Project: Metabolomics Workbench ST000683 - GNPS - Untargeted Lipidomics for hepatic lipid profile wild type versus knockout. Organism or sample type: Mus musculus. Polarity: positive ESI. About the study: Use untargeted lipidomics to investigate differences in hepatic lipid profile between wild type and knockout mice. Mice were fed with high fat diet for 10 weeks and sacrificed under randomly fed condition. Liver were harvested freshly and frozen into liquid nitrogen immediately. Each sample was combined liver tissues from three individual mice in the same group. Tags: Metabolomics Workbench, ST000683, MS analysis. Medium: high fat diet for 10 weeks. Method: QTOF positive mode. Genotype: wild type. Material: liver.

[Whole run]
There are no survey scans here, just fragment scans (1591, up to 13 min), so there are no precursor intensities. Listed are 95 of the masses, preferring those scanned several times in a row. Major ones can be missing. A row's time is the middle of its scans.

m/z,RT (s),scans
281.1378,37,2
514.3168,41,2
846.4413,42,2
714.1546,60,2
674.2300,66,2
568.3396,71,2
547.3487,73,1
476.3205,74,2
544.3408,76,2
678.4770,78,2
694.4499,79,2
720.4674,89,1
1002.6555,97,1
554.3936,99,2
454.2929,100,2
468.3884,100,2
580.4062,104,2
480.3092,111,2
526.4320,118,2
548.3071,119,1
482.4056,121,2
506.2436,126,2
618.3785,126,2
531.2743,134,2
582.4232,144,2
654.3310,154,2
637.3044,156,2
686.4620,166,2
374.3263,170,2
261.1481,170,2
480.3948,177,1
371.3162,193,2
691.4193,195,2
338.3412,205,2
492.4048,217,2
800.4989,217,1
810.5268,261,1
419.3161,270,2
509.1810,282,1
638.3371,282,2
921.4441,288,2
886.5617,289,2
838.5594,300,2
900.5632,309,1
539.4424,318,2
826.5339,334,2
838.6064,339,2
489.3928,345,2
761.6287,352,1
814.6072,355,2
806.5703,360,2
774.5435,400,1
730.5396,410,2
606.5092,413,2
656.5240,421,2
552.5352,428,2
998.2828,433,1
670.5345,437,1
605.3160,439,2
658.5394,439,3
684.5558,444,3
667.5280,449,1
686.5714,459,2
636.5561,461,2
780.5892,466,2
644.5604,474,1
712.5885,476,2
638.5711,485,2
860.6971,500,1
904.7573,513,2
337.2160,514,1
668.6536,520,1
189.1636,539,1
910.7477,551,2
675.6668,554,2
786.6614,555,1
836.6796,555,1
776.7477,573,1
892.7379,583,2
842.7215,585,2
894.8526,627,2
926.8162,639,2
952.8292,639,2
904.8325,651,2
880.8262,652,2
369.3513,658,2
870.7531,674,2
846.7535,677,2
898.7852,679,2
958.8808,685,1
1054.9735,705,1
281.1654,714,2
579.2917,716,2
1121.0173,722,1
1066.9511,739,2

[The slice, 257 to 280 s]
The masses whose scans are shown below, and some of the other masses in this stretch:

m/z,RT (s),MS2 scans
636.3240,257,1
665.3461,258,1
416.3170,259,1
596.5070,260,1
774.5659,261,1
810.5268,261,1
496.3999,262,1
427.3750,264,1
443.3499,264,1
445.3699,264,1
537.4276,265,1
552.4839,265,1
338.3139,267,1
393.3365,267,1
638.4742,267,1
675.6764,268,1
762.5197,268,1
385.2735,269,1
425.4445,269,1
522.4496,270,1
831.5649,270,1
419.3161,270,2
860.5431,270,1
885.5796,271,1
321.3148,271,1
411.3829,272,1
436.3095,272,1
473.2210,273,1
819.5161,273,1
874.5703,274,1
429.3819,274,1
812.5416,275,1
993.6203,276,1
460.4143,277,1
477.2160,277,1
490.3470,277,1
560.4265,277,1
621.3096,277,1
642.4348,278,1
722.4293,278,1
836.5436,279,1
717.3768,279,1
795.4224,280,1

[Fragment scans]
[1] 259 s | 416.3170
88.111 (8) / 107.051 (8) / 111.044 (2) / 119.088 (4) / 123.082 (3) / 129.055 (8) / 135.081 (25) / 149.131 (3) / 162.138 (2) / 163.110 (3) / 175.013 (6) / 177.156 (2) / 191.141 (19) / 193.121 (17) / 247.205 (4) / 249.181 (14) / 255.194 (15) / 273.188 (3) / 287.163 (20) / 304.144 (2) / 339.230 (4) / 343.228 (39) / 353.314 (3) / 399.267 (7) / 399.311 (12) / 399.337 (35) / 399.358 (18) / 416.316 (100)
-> Tentative composition C26H42NO3+. A better scan would help confirm this. (p = 0.84).
Fragment ions:
  111.044: C6H7O2+
  129.055: C6H9O3+
  135.081: C9H11O+
  193.121: C12H17O2+
  247.205: C17H27O+
  255.194: C15H27O3+
  287.163: C18H23O3+
  339.230: C23H31O2+
  343.228: C22H31O3+ (C4H11N lost)
  399.311: C26H41NO2+•
  416.316: C26H42NO3+ precursor

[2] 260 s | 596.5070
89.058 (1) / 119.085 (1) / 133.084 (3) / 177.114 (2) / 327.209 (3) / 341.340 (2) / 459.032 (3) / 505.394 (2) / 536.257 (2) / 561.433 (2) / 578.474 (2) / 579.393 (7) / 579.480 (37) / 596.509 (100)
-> Ion C32H70NO8+, likely [M+NH4]+ of C32H66O8; structure open. A better scan would help confirm this. (p = 0.77).
Possible structures for C32H66O8 [M+NH4]+ (probability):
  0.45 CCCCCCCCCCCCCCCCCCOCCOCCOCCOCCOCCOCCOCCO
  0.55 something else
Fragment ions:
  579.480: C32H67O8+ (NH3 lost)
  596.509: C32H70NO8+ precursor

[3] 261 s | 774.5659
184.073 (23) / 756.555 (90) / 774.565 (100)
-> Tentatively the lipid PC 34:2;O (C42H80NO9P, [M+H]+). A better scan would help confirm this. (p = 0.69).
Fragment ions:
  184.073: C5H15NO4P+
  756.555: C42H79NO8P+ (H2O lost)
  774.565: C42H81NO9P+ precursor

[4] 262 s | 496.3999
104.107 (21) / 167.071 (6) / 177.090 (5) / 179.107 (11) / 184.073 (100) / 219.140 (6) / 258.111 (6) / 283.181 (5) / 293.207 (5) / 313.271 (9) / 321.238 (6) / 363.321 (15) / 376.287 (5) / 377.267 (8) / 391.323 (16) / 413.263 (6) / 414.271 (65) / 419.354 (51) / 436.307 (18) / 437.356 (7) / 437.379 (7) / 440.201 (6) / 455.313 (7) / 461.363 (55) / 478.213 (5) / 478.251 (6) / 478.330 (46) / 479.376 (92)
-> Mass differences fit NH3 to 479.376, H2O + NH3 to 461.363. By mass alone: 104.107 C5H14NO+. Often a marker: 104.107 (choline); isomers are possible.

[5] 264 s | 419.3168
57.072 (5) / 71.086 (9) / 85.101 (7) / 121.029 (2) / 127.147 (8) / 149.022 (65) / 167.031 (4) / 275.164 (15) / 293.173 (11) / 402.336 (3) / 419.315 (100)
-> [M+H]+ of C26H42O4; probably Diisononyl phthalate, CC(C)CCCCCCOC(=O)c1ccccc1C(=O)OCCCCCCC(C)C or a near isomer. (p = 0.76).
Fragment ions:
  71.086: C5H11+
  85.101: C6H13+
  149.022: C8H5O3+
  275.164: C17H23O3+
  293.173: C17H25O4+
  419.315: C26H43O4+ precursor

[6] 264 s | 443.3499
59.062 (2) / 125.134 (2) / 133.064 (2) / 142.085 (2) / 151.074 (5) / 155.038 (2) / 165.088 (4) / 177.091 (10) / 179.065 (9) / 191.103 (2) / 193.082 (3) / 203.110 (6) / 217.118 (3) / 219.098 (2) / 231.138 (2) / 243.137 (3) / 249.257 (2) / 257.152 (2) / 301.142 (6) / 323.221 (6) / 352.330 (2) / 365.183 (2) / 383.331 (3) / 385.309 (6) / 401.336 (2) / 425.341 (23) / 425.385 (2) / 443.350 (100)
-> Tentative composition C29H47O3+. (p = 0.79).
Fragment ions:
  133.064: C9H9O+
  151.074: C9H11O2+
  177.091: C11H13O2+
  231.138: C15H19O2+
  243.137: C16H19O2+
  249.257: C18H33+
  383.331: C27H43O+ (C2H4O2 lost)
  385.309: C26H41O2+ (C3H6O lost)
  425.341: C29H45O2+ (H2O lost)
  443.350: C29H47O3+ precursor

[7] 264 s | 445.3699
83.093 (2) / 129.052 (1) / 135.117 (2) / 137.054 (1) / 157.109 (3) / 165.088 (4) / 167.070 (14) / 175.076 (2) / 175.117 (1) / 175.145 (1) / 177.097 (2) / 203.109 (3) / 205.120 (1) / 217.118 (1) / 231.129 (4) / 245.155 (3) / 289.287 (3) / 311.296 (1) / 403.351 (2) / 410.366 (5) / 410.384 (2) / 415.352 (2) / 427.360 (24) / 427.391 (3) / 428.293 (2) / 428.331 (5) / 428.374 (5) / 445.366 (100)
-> Tentative composition C29H49O3+. A better scan would help confirm this.

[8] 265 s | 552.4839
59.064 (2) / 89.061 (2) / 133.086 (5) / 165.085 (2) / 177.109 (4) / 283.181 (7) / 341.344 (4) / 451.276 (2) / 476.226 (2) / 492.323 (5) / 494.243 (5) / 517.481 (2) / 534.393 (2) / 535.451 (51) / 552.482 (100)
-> Tentative composition C30H66NO7+. A better scan would help confirm this.

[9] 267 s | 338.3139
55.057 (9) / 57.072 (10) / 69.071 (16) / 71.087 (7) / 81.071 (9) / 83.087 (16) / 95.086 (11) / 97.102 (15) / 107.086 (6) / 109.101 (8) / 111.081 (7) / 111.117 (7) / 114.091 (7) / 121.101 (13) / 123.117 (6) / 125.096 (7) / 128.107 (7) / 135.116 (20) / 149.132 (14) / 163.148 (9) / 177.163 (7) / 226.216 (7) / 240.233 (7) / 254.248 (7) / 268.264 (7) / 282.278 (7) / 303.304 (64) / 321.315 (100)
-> By mass alone: 135.116 C10H15+, 123.117 C9H15+, 121.101 C9H13+, 111.117 C8H15+, 111.081 C7H11O+, 109.101 C8H13+, 107.086 C8H11+, 97.102 C7H13+, 95.086 C7H11+.

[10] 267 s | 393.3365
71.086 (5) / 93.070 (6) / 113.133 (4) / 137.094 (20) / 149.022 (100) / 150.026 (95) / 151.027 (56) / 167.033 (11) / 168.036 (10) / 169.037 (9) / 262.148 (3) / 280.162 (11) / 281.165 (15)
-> By mass alone: 93.070 C7H9+, 71.086 C5H11+.

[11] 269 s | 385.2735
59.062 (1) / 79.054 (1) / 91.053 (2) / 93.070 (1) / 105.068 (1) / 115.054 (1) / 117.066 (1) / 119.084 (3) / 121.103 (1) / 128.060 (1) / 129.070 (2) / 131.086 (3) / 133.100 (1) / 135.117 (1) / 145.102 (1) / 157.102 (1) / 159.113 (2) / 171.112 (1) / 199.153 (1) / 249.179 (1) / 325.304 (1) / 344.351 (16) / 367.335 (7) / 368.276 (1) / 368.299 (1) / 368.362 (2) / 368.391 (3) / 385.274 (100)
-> Tentative composition C25H37O3+.

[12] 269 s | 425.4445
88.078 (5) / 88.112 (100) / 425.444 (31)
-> Formula candidates: C27H57N2O+ 0.13. By mass alone: 88.112 C5H14N+.

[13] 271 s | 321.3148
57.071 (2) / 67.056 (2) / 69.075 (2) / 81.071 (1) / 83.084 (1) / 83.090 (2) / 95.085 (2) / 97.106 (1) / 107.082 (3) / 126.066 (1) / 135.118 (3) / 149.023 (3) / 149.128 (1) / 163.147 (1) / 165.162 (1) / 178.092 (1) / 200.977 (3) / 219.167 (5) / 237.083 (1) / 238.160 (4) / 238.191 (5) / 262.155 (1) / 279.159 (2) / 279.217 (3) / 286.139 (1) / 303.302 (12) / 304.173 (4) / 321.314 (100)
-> Tentative composition C22H41O+. A better scan would help confirm this.

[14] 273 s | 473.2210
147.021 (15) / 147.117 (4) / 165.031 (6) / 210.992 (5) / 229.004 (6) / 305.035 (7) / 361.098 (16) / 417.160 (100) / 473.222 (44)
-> Formula candidates: C23H39O6P2+ 0.25. Mass differences fit C4H8 to 417.160.

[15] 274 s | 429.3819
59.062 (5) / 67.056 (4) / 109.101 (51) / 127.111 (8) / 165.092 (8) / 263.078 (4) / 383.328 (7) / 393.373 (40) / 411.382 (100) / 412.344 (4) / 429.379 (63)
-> By mass alone: 165.092 C10H13O2+, 109.101 C8H13+.

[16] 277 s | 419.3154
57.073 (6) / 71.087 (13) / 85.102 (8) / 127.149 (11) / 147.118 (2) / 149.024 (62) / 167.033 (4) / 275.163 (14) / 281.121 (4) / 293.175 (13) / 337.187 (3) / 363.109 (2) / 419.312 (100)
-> [M+H]+ of C26H42O4; probably Diisononyl phthalate, CC(C)CCCCCCOC(=O)c1ccccc1C(=O)OCCCCCCC(C)C or a near isomer. (p = 0.75).
Fragment ions:
  85.102: C6H13+
  127.149: C9H19+
  147.118: C11H15+
  149.024: C8H5O3+
  167.033: C8H7O4+
  275.163: C17H23O3+
  293.175: C17H25O4+
  419.312: C26H43O4+ precursor

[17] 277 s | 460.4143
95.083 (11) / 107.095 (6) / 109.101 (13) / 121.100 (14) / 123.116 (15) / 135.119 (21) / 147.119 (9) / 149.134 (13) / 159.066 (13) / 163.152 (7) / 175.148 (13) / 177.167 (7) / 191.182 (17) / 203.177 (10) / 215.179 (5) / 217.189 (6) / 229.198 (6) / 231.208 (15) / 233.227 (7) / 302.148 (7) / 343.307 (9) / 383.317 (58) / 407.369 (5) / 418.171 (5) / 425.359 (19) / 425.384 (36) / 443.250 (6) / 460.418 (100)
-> Tentative composition C30H54NO2+. A better scan would help confirm this.

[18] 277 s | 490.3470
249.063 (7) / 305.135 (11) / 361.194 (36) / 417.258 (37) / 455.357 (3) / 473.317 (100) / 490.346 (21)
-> Tentative composition C29H49NO3P+. (p = 0.64).
Fragment ions:
  361.194: C21H30O3P+
  417.258: C25H38O3P+ (C4H11N lost)
  473.317: C29H46O3P+ (NH3 lost)
  490.346: C29H49NO3P+ precursor

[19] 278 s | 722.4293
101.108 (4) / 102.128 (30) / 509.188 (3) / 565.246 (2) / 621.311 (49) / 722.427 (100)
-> By mass alone: 102.128 C6H16N+, 101.108 C5H13N2+.

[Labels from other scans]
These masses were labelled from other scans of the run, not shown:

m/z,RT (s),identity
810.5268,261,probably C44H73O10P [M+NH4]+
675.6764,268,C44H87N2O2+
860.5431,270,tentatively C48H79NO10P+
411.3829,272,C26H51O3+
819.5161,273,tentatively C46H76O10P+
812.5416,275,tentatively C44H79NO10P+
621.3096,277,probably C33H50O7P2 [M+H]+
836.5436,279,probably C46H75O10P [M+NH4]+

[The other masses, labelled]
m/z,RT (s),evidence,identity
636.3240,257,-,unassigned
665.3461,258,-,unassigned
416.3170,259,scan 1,tentatively C26H42NO3+
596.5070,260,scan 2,probably C32H66O8 [M+NH4]+
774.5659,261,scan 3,"tentatively PC 34:2;O, C42H80NO9P [M+H]+"
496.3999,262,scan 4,unassigned
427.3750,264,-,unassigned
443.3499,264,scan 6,tentatively C29H47O3+
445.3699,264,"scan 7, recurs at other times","tentatively C29H49O3+ (perhaps background, or a peak's tail)"
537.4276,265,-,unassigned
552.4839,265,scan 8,tentatively C30H66NO7+
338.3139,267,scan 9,unassigned
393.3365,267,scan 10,unassigned
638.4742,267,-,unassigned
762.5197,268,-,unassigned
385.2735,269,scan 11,tentatively C25H37O3+
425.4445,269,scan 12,unassigned
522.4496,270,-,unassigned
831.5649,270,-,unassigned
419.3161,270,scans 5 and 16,"likely Diisononyl phthalate or an isomer, C26H42O4 [M+H]+, usually a lab contaminant"
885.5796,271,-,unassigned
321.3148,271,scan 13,tentatively C22H41O+
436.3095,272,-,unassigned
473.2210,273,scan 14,unassigned
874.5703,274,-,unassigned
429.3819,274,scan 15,unassigned
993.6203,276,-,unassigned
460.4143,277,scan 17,tentatively C30H54NO2+
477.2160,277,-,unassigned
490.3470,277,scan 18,tentatively C29H49NO3P+
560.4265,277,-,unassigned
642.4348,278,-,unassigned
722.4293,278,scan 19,unassigned
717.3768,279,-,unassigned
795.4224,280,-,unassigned